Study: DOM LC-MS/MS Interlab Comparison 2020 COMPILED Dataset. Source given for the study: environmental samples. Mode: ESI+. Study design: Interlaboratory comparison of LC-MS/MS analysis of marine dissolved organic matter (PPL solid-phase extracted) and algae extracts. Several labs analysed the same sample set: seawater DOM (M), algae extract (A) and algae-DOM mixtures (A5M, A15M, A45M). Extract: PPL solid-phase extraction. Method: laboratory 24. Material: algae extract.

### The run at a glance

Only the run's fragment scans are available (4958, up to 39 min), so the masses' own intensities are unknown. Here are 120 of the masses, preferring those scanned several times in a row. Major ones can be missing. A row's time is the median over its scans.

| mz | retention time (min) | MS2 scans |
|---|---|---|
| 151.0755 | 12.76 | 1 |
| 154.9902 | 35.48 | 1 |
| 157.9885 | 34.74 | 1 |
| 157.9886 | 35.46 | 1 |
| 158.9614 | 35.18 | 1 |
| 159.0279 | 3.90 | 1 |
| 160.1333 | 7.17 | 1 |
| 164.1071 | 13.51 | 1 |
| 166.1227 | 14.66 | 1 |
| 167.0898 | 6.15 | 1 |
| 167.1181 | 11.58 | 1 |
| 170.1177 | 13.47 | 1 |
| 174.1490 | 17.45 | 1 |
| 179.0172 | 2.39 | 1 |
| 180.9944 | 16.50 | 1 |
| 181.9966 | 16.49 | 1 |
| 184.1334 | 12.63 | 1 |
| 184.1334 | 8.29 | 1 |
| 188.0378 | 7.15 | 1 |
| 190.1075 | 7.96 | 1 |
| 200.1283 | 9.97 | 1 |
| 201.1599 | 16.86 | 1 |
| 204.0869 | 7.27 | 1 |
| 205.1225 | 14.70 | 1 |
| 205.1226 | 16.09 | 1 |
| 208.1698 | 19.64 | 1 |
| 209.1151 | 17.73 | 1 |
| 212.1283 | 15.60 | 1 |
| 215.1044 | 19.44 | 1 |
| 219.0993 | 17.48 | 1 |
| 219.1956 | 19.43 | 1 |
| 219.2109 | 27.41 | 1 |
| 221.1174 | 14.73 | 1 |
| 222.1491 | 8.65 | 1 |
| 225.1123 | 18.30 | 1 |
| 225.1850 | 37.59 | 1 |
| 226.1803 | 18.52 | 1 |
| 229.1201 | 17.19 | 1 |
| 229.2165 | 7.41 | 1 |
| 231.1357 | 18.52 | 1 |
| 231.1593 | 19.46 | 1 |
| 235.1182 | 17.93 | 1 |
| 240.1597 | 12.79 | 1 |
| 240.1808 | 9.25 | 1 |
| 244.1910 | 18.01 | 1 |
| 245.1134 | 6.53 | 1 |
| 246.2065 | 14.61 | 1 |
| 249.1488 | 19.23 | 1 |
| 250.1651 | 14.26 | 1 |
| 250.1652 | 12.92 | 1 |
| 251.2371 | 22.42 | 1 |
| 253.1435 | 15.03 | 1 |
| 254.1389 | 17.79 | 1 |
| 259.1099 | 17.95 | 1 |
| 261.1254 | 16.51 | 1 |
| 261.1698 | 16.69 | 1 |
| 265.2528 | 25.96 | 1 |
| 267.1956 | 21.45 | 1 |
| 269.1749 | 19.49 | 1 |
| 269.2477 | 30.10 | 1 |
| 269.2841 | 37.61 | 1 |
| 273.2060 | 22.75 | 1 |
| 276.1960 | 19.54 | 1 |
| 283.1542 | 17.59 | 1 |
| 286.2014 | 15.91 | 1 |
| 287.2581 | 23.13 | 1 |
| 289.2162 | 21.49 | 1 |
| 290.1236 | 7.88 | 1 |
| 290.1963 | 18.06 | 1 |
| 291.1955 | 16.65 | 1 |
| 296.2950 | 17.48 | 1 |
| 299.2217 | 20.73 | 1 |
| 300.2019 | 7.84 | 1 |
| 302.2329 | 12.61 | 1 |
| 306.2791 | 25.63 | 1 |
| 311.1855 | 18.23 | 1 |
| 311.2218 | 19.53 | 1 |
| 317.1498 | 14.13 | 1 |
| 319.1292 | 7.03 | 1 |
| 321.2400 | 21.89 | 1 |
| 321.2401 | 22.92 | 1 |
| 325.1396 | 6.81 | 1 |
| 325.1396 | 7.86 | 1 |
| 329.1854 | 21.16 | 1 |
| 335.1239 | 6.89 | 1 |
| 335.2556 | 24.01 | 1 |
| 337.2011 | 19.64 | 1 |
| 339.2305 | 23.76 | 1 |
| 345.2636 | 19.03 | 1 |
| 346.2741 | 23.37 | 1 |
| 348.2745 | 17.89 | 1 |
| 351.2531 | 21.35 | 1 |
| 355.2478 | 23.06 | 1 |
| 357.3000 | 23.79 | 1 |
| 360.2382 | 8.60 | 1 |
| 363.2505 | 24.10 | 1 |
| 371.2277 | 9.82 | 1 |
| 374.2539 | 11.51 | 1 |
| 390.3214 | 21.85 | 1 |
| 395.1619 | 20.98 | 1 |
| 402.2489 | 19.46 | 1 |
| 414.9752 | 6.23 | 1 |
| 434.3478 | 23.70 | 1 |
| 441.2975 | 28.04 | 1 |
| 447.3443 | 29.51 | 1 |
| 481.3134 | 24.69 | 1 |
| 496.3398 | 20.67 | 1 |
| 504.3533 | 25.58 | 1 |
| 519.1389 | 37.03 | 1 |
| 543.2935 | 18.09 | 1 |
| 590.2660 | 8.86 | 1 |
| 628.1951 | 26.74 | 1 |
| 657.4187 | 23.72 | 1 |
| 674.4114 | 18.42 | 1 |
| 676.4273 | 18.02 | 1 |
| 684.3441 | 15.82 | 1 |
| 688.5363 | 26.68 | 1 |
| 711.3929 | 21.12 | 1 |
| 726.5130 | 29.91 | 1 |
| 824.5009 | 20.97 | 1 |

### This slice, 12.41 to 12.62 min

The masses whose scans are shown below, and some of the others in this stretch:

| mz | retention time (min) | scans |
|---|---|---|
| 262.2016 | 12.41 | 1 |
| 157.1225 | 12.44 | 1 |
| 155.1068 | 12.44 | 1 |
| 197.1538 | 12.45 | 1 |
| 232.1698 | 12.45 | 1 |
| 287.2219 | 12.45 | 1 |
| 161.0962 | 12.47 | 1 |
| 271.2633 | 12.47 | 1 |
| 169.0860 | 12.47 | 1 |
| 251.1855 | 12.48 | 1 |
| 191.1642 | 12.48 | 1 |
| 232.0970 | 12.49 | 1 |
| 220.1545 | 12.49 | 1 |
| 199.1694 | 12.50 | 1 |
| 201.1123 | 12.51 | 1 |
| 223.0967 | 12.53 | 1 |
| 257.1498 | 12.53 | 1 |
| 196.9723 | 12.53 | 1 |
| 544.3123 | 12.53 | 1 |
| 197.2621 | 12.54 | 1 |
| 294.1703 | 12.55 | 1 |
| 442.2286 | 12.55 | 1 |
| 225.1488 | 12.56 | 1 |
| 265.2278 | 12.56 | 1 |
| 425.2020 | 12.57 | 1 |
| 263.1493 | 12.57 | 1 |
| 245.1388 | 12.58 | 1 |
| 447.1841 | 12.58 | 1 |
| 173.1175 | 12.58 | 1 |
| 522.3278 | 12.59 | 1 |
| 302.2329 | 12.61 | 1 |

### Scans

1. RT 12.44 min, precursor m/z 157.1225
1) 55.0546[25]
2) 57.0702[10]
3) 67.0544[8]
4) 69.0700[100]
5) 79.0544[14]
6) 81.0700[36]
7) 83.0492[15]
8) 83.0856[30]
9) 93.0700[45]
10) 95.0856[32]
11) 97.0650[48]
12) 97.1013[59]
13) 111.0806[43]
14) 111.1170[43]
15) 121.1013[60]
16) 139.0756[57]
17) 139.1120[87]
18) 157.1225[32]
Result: Ion C9H17O2+, likely [M+H]+ of C9H16O2; structure open. Class: Lactones.
Peak assignments:
55.0546 C4H7+
57.0702 C4H9+
67.0544 C5H7+
69.0700 C5H9+
79.0544 C6H7+
81.0700 C6H9+
83.0492 C5H7O+
83.0856 C6H11+
93.0700 C7H9+
95.0856 C7H11+
97.0650 C6H9O+
97.1013 C7H13+
111.0806 C7H11O+
111.1170 C8H15+
139.1120 C9H15O+
157.1225 precursor
Chance of each structure for C9H16O2 [M+H]+:
Delta-nonalactone, CCCCC1CCCC(=O)O1: 0.10
Allyl hexanoate, C=CCOC(=O)CCCCC: 0.08
Hept-trans-2-en-1-yl acetate, CCCCC=CCOC(C)=O: 0.06
8-ethyloxocan-2-one, CCC1CCCCCC(=O)O1: 0.06
-Nonanolactone, CCCCCC1CCC(=O)O1: 0.05
none of these: 0.65

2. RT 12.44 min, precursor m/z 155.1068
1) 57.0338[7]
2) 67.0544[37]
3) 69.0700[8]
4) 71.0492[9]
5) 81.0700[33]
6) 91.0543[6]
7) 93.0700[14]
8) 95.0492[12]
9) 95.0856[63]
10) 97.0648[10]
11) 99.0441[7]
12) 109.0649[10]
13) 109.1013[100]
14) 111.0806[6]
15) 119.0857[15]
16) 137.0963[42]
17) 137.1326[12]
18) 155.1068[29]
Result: Composition C9H15O2+; not identified further.
Peak assignments:
57.0338 C3H5O+
67.0544 C5H7+
69.0700 C5H9+
71.0492 C4H7O+
81.0700 C6H9+
91.0543 C7H7+
93.0700 C7H9+
95.0492 C6H7O+
95.0856 C7H11+
97.0648 C6H9O+
99.0441 C5H7O2+
109.0649 C7H9O+
109.1013 C8H13+
111.0806 C7H11O+
119.0857 C9H11+
137.0963 C9H13O+
155.1068 precursor

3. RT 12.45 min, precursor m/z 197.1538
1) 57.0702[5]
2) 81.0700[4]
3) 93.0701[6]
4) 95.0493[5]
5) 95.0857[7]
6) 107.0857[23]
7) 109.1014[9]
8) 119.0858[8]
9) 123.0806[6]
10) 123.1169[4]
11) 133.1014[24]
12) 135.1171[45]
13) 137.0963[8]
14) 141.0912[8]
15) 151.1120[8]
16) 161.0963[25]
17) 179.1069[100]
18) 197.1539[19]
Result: Composition C12H21O2+; not identified further.

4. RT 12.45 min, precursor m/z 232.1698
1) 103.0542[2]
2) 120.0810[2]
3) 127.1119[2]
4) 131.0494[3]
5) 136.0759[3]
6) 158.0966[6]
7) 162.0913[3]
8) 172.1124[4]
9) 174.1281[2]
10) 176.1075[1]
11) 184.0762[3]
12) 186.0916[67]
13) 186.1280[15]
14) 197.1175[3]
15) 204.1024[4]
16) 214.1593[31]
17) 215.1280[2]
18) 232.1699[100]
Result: Ion C15H22NO+, likely [M+H]+ of C15H21NO; structure open.

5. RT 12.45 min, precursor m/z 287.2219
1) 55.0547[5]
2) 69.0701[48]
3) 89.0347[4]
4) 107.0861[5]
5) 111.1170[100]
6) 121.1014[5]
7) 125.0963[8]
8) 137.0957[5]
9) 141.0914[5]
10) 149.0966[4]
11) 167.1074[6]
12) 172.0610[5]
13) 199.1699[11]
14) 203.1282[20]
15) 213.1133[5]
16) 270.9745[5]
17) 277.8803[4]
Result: [M+H]+ of C16H30O4; a weak lead is 2,2,4-Trimethyl-1,3-pentadienol diisobutyrate, CC(C)C(=O)OCC(C)(C)C(OC(=O)C(C)C)C(C)C or something close to it.
Peak assignments:
55.0547 C4H7+
69.0701 C5H9+
107.0861 C8H11+
111.1170 C8H15+
125.0963 C8H13O+
137.0957 C9H13O+
141.0914 C8H13O2+
149.0966 C10H13O+
199.1699 C12H23O2+
203.1282 C10H19O4+
Chance of each structure for C16H30O4 [M+H]+:
2,2,4-Trimethyl-1,3-pentadienol diisobutyrate, CC(C)C(=O)OCC(C)(C)C(OC(=O)C(C)C)C(C)C: 0.27
[2,2,4-trimethyl-3-(2-methylpropanoyloxy)pentyl] butanoate, CCCC(=O)OCC(C)(C)C(OC(=O)C(C)C)C(C)C: 0.04
dipropyl 2,3-dipropylbutanedioate, CCCOC(=O)C(CCC)C(CCC)C(=O)OCCC: 0.03
none of these: 0.66

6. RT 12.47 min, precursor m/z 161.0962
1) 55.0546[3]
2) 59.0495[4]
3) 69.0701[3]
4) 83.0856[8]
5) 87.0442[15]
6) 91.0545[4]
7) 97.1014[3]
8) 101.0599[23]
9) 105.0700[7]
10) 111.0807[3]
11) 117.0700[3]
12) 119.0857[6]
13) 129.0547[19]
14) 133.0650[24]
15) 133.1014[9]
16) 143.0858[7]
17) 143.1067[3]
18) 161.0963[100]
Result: Composition C11H13O+; not identified further.
Peak assignments:
55.0546 C4H7+
59.0495 C3H7O+
69.0701 C5H9+
91.0545 C7H7+
105.0700 C8H9+
111.0807 C7H11O+
117.0700 C9H9+
119.0857 C9H11+
133.0650 C9H9O+
133.1014 C10H13+
143.0858 C11H11+
161.0963 precursor

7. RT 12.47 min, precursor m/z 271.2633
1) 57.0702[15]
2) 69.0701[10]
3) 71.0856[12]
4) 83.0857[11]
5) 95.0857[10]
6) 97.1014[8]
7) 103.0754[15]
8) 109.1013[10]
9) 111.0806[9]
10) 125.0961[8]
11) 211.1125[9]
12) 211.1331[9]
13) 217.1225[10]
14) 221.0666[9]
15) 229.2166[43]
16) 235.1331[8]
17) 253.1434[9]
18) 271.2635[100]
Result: Composition C17H35O2+; not identified further.
Peak assignments:
57.0702 C4H9+
69.0701 C5H9+
71.0856 C5H11+
83.0857 C6H11+
95.0857 C7H11+
97.1014 C7H13+
103.0754 C5H11O2+
109.1013 C8H13+
111.0806 C7H11O+
125.0961 C8H13O+
229.2166 C14H29O2+
271.2635 precursor
Chance of each structure for C17H34O2 [M+H]+:
Isopropyl myristate, CCCCCCCCCCCCCC(=O)OC(C)C: 0.11
none of these: 0.89

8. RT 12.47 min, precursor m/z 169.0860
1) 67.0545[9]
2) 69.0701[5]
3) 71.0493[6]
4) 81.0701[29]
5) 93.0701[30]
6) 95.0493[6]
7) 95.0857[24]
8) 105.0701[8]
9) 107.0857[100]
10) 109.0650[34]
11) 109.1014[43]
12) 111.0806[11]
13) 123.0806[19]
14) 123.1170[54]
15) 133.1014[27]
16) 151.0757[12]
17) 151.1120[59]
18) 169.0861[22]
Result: Ion C9H13O3+, likely [M+H]+ of C9H12O3; structure open.
Peak assignments:
67.0545 C5H7+
69.0701 C5H9+
71.0493 C4H7O+
81.0701 C6H9+
93.0701 C7H9+
95.0493 C6H7O+
95.0857 C7H11+
105.0701 C8H9+
107.0857 C8H11+
109.0650 C7H9O+
111.0806 C7H11O+
123.0806 C8H11O+
151.0757 C9H11O2+
169.0861 precursor

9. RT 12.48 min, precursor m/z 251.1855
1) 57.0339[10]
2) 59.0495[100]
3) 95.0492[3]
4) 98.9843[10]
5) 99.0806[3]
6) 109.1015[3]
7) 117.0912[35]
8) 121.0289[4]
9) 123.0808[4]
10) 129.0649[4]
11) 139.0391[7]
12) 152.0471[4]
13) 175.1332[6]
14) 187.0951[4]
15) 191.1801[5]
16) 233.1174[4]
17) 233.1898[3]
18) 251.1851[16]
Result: Ion C12H27O5+, likely [M+H]+ of C12H26O5; structure open. Class: Organooxygen compounds.
Peak assignments:
57.0339 C3H5O+
59.0495 C3H7O+
117.0912 C6H13O2+
175.1332 C9H19O3+
251.1851 precursor
Chance of each structure for C12H26O5 [M+H]+:
Tetrapropylene glycol, CC(O)COC(C)COC(C)COC(C)CO: 0.54
CC(O)COCC(C)OC(C)COCC(C)O: 0.07
1-[2-[2-(2-hydroxypropoxy)propoxy]propoxy]propan-2-ol, CC(O)COCC(C)OCC(C)OCC(C)O: 0.06
3-[3-[3-(3-hydroxypropoxy)propoxy]propoxy]propan-1-ol, OCCCOCCCOCCCOCCCO: 0.04
none of these: 0.29

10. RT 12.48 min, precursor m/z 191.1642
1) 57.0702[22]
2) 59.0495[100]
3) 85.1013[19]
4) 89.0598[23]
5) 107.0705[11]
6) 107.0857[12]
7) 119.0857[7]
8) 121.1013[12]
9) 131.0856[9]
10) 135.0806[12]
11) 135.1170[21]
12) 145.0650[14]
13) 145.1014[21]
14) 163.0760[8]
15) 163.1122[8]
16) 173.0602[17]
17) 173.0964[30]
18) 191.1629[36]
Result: Ion C10H23O3+, likely [M+H]+ of C10H22O3; structure open. Class: Organooxygen compounds.
Peak assignments:
57.0702 C4H9+
59.0495 C3H7O+
85.1013 C6H13+
89.0598 C4H9O2+
107.0705 C4H11O3+
107.0857 C8H11+
191.1629 precursor

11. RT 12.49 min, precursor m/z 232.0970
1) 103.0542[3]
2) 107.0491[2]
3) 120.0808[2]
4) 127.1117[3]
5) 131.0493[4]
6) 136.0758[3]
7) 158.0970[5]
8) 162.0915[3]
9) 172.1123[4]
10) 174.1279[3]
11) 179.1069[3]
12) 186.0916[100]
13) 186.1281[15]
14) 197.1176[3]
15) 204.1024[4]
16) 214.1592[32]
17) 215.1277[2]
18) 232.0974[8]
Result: Ion C13H14NO3+, likely [M+H]+ of C13H13NO3; structure open.
Peak assignments:
158.0970 C11H12N+
186.0916 C12H12NO+
204.1024 C12H14NO2+
232.0974 precursor

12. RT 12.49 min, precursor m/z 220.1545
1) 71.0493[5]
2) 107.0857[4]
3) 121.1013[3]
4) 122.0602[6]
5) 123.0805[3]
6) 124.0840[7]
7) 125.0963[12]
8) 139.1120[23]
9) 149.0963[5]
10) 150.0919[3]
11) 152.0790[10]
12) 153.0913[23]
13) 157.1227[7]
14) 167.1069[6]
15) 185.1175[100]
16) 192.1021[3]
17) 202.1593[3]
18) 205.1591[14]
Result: Ion C10H22NO4+, likely [M+NH4]+ of C10H18O4; structure open.
Peak assignments:
71.0493 C4H7O+
125.0963 C8H13O+
139.1120 C9H15O+
149.0963 C10H13O+
153.0913 C9H13O2+
157.1227 C9H17O2+
167.1069 C10H15O2+
185.1175 C10H17O3+

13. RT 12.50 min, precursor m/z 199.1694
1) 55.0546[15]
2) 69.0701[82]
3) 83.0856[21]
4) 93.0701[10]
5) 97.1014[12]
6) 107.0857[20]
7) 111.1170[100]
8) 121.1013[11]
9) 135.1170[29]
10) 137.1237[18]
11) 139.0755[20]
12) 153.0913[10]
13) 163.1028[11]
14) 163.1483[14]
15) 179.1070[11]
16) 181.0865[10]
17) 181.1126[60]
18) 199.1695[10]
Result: [M+H]+ of C12H22O2; a weak lead is 5-Dodecanolide, CCCCCCCC1CCCC(=O)O1 or something close to it. Class: Lactones.
Peak assignments:
55.0546 C4H7+
69.0701 C5H9+
83.0856 C6H11+
93.0701 C7H9+
97.1014 C7H13+
107.0857 C8H11+
111.1170 C8H15+
135.1170 C10H15+
163.1483 C12H19+
199.1695 precursor
Chance of each structure for C12H22O2 [M+H]+:
5-Dodecanolide, CCCCCCCC1CCCC(=O)O1: 0.25
5,5-dibutyloxolan-2-one, CCCCC1(CCCC)CCC(=O)O1: 0.07
none of these: 0.68

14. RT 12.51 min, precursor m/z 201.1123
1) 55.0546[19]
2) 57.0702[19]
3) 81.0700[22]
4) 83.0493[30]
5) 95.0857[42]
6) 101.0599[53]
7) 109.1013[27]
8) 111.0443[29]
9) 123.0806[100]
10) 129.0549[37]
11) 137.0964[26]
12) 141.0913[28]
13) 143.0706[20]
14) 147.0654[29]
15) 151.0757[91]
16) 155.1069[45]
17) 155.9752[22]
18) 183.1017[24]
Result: Composition C10H17O4+; not identified further.
Peak assignments:
55.0546 C4H7+
57.0702 C4H9+
81.0700 C6H9+
83.0493 C5H7O+
95.0857 C7H11+
101.0599 C5H9O2+
109.1013 C8H13+
111.0443 C6H7O2+
123.0806 C8H11O+
129.0549 C6H9O3+
137.0964 C9H13O+
141.0913 C8H13O2+
143.0706 C7H11O3+
147.0654 C6H11O4+
151.0757 C9H11O2+
155.1069 C9H15O2+
183.1017 C10H15O3+

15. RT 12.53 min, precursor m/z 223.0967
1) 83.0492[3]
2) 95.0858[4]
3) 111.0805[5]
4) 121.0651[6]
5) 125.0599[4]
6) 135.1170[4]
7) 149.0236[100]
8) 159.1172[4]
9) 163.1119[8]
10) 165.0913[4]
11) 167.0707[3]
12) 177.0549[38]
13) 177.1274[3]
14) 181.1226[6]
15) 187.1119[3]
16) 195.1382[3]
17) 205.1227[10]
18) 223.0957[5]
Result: [M+H]+ of C12H14O4; a weak lead is Diethyl phthalate, CCOC(=O)c1ccccc1C(=O)OCC or something close to it.
Peak assignments:
111.0805 C7H11O+
121.0651 C8H9O+
149.0236 C8H5O3+
165.0913 C10H13O2+
177.0549 C10H9O3+
223.0957 precursor
Chance of each structure for C12H14O4 [M+H]+:
Diethyl phthalate, CCOC(=O)c1ccccc1C(=O)OCC: 0.23
none of these: 0.77

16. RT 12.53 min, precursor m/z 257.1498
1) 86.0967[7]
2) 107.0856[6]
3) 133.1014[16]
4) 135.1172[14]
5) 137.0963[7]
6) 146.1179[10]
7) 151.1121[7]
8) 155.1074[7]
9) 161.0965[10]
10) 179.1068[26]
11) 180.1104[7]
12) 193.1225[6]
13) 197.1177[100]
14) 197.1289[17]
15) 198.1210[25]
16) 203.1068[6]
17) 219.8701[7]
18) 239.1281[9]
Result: Ion C12H21N2O4+, likely [M+H]+ of C12H20N2O4; structure open. Class: Carboxylic acids and derivatives. This scan alone may not settle the call.
Peak assignments:
86.0967 C5H12N+
107.0856 C8H11+
133.1014 C10H13+
135.1172 C10H15+
137.0963 C9H13O+
146.1179 C7H16NO2+
151.1121 C10H15O+
155.1074 C9H15O2+
161.0965 C11H13O+
179.1068 C11H15O2+
197.1177 C11H17O3+
197.1289 C10H17N2O2+

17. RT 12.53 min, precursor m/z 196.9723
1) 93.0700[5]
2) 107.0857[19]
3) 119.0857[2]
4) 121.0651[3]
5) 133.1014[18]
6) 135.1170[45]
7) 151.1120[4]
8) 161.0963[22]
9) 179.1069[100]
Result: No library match. No confident formula.

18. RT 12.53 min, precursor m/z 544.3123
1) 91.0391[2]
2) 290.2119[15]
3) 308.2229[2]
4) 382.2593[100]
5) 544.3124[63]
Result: Ion formula probably C27H46NO10+.
Peak assignments:
290.2119 C18H28NO2+
382.2593 C21H36NO5+
544.3124 precursor

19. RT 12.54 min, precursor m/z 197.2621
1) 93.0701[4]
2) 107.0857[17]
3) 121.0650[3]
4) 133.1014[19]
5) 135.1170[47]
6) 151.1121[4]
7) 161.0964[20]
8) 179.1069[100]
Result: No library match. No confident formula.

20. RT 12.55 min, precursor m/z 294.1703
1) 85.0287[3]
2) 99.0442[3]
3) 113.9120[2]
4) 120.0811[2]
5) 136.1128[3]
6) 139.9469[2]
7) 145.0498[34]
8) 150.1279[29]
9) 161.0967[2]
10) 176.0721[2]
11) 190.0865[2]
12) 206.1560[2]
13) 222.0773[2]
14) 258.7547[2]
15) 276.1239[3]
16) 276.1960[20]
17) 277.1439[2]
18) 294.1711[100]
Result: Ion formula probably C16H24NO4+.
Peak assignments:
85.0287 C4H5O2+
99.0442 C5H7O2+
120.0811 C8H10N+
136.1128 C9H14N+
145.0498 C6H9O4+
150.1279 C10H16N+
161.0967 C11H13O+
190.0865 C11H12NO2+
222.0773 C11H12NO4+
277.1439 C16H21O4+
294.1711 precursor

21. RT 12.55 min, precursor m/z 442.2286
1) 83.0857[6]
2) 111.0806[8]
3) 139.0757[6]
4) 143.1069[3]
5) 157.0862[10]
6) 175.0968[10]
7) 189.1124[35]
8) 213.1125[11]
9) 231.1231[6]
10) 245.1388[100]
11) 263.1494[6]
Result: Ion C18H36NO11+, likely [M+NH4]+ of C18H32O11; structure open.
Peak assignments:
83.0857 C6H11+
111.0806 C7H11O+
139.0757 C8H11O2+
157.0862 C8H13O3+
175.0968 C8H15O4+
189.1124 C9H17O4+
213.1125 C11H17O4+
231.1231 C11H19O5+
245.1388 C12H21O5+
263.1494 C12H23O6+

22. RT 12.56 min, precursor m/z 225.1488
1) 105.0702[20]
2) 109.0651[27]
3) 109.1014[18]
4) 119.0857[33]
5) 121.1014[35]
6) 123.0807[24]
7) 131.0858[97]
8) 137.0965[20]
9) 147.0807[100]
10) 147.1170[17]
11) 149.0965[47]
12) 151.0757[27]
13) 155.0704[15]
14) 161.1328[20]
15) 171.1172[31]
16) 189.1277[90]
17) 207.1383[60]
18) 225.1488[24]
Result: Ion C13H21O3+, likely [M+H]+ of C13H20O3; structure open.
Peak assignments:
105.0702 C8H9+
109.0651 C7H9O+
109.1014 C8H13+
119.0857 C9H11+
123.0807 C8H11O+
131.0858 C10H11+
137.0965 C9H13O+
147.0807 C10H11O+
147.1170 C11H15+
149.0965 C10H13O+
151.0757 C9H11O2+
155.0704 C8H11O3+
161.1328 C12H17+
171.1172 C13H15+
189.1277 C13H17O+
207.1383 C13H19O2+
225.1488 precursor

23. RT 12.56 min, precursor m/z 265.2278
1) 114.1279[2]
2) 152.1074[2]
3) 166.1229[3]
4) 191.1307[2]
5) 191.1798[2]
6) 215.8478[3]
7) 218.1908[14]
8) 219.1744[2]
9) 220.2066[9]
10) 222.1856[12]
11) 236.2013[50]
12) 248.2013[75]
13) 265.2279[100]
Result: Composition C16H29N2O+; not identified further.
Peak assignments:
166.1229 C10H16NO+
218.1908 C15H24N+
220.2066 C15H26N+
222.1856 C14H24NO+
236.2013 C15H26NO+
248.2013 C16H26NO+
265.2279 precursor

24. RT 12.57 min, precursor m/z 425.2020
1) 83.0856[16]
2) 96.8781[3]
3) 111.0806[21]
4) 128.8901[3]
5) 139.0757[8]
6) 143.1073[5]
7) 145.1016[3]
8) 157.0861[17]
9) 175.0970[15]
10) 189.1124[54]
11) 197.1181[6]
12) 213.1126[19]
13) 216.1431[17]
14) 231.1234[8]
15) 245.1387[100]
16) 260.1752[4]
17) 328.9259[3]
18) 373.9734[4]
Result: Elutes with scan 21, and together they fit one molecule, C18H32O11, as [M+NH4]+ there and [M+H]+ here. Tentatively the lipid MGMG 9:1;O2 (C18H32O11, [M+H]+).
Peak assignments:
83.0856 C6H11+
111.0806 C7H11O+
139.0757 C8H11O2+
143.1073 C8H15O2+
157.0861 C8H13O3+
175.0970 C8H15O4+
189.1124 C9H17O4+
197.1181 C11H17O3+
213.1126 C11H17O4+
231.1234 C11H19O5+
245.1387 C12H21O5+

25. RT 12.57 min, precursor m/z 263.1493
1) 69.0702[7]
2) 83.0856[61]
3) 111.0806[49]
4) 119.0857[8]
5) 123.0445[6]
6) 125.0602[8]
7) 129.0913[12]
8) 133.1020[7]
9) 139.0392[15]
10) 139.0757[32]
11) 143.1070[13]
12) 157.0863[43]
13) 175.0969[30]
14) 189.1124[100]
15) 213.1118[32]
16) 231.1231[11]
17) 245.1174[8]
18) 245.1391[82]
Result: Ion C12H23O6+, likely [M+H]+ of C12H22O6; structure open.
Peak assignments:
69.0702 C5H9+
83.0856 C6H11+
111.0806 C7H11O+
119.0857 C9H11+
123.0445 C7H7O2+
125.0602 C7H9O2+
129.0913 C7H13O2+
133.1020 C10H13+
139.0392 C7H7O3+
139.0757 C8H11O2+
143.1070 C8H15O2+
157.0863 C8H13O3+
175.0969 C8H15O4+
189.1124 C9H17O4+
213.1118 C11H17O4+
231.1231 C11H19O5+
245.1391 C12H21O5+

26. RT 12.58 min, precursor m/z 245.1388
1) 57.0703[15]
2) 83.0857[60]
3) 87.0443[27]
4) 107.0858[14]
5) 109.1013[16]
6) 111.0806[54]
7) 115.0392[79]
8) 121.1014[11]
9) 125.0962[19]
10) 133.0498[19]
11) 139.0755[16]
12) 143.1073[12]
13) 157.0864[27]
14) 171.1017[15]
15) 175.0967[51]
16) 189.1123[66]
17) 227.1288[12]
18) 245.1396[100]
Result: Ion formula probably C12H21O5+.
Peak assignments:
57.0703 C4H9+
83.0857 C6H11+
87.0443 C4H7O2+
107.0858 C8H11+
109.1013 C8H13+
111.0806 C7H11O+
115.0392 C5H7O3+
125.0962 C8H13O+
133.0498 C5H9O4+
139.0755 C8H11O2+
143.1073 C8H15O2+
157.0864 C8H13O3+
171.1017 C9H15O3+
175.0967 C8H15O4+
189.1123 C9H17O4+
227.1288 C12H19O4+
245.1396 precursor

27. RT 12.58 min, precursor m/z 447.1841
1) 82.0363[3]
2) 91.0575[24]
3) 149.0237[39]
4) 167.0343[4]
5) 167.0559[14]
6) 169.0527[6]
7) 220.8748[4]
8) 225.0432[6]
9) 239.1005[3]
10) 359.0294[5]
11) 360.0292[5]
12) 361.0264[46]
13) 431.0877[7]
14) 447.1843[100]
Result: Elutes with scan 24, and the two masses fit one molecule, C18H32O11, as [M+H]+ there and [M+Na]+ here. That would make the ion C18H32NaO11+.

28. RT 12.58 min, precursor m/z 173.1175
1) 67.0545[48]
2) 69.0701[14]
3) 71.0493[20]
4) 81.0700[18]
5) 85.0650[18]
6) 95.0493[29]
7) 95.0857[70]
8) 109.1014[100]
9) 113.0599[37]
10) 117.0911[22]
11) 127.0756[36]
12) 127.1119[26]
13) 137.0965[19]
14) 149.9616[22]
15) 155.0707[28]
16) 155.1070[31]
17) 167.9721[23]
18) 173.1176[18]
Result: Ion C9H17O3+, likely [M+H]+ of C9H16O3; structure open.
Peak assignments:
67.0545 C5H7+
69.0701 C5H9+
71.0493 C4H7O+
81.0700 C6H9+
85.0650 C5H9O+
95.0493 C6H7O+
95.0857 C7H11+
109.1014 C8H13+
113.0599 C6H9O2+
117.0911 C6H13O2+
127.0756 C7H11O2+
127.1119 C8H15O+
137.0965 C9H13O+
155.1070 C9H15O2+
173.1176 precursor

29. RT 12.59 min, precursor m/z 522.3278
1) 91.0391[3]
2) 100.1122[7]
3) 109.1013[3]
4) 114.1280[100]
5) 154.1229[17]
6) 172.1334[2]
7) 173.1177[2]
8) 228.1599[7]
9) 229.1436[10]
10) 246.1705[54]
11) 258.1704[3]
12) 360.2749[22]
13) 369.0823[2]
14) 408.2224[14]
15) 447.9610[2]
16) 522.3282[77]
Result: Ion formula probably C25H48NO10+.
Peak assignments:
100.1122 C6H14N+
114.1280 C7H16N+
154.1229 C9H16NO+
228.1599 C12H22NO3+
229.1436 C12H21O4+
246.1705 C12H24NO4+
360.2749 C19H38NO5+
408.2224 C18H34NO9+
522.3282 precursor

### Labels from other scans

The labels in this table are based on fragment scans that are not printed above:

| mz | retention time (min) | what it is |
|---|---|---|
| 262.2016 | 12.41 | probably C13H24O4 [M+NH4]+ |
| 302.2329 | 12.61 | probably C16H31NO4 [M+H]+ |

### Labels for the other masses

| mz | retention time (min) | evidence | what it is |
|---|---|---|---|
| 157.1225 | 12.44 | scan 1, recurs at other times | probably C9H16O2 [M+H]+ (perhaps background, or a peak's tail) |
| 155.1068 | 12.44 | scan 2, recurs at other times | C9H15O2+ (perhaps background, or a peak's tail) |
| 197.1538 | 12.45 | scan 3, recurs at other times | probably C12H21O2+ (perhaps background, or a peak's tail) |
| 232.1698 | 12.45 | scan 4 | probably C15H21NO [M+H]+ |
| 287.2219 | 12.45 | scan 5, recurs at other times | tentatively 2,2,4-Trimethyl-1,3-pentadienol diisobutyrate or an isomer, C16H30O4 [M+H]+, usually a lab contaminant (perhaps background, or a peak's tail) |
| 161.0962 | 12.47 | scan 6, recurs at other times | C11H13O+ (perhaps background, or a peak's tail) |
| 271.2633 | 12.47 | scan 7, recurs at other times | C17H35O2+ (perhaps background, or a peak's tail) |
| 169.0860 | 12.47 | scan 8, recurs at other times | probably C9H12O3 [M+H]+ (perhaps background, or a peak's tail) |
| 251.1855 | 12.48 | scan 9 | probably C12H26O5 [M+H]+ |
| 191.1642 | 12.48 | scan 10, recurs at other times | probably C10H22O3 [M+H]+ (perhaps background, or a peak's tail) |
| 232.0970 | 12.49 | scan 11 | probably C13H13NO3 [M+H]+ |
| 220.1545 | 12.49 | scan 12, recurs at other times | probably C10H18O4 [M+NH4]+ (perhaps background, or a peak's tail) |
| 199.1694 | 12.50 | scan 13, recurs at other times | tentatively 5-Dodecanolide or an isomer, C12H22O2 [M+H]+ (perhaps background, or a peak's tail) |
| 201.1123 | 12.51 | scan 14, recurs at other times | C10H17O4+ (perhaps background, or a peak's tail) |
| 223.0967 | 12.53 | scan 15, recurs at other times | tentatively Diethyl phthalate or an isomer, C12H14O4 [M+H]+, usually a lab contaminant (perhaps background, or a peak's tail) |
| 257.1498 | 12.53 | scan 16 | probably C12H20N2O4 [M+H]+ |
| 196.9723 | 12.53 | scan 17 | unknown |
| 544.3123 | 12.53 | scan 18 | tentatively C27H46NO10+ |
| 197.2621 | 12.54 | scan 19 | unknown |
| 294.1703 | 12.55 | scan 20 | tentatively C16H24NO4+ |
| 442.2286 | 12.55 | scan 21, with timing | probably [M+NH4]+ of the molecule that gives 425.2020 (tentatively MGMG 9:1;O2) |
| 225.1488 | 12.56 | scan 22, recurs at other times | probably C13H20O3 [M+H]+ (perhaps background, or a peak's tail) |
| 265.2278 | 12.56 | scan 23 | C16H29N2O+ |
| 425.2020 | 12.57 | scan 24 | tentatively MGMG 9:1;O2, C18H32O11 [M+H]+ |
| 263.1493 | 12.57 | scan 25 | probably C12H22O6 [M+H]+ |
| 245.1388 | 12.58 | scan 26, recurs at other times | tentatively C12H21O5+ (perhaps background, or a peak's tail) |
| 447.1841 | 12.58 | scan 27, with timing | probably [M+Na]+ of the molecule that gives 425.2020 (tentatively MGMG 9:1;O2) |
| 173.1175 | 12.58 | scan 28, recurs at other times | probably C9H16O3 [M+H]+ (perhaps background, or a peak's tail) |
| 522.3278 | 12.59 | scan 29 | tentatively C25H48NO10+ |

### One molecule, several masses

- At 12.57 min, 3 masses probably come from one molecule, tentatively MGMG 9:1;O2 (C18H32O11): 425.2020 [M+H]+, 447.1841 [M+Na]+ and 442.2286 [M+NH4]+.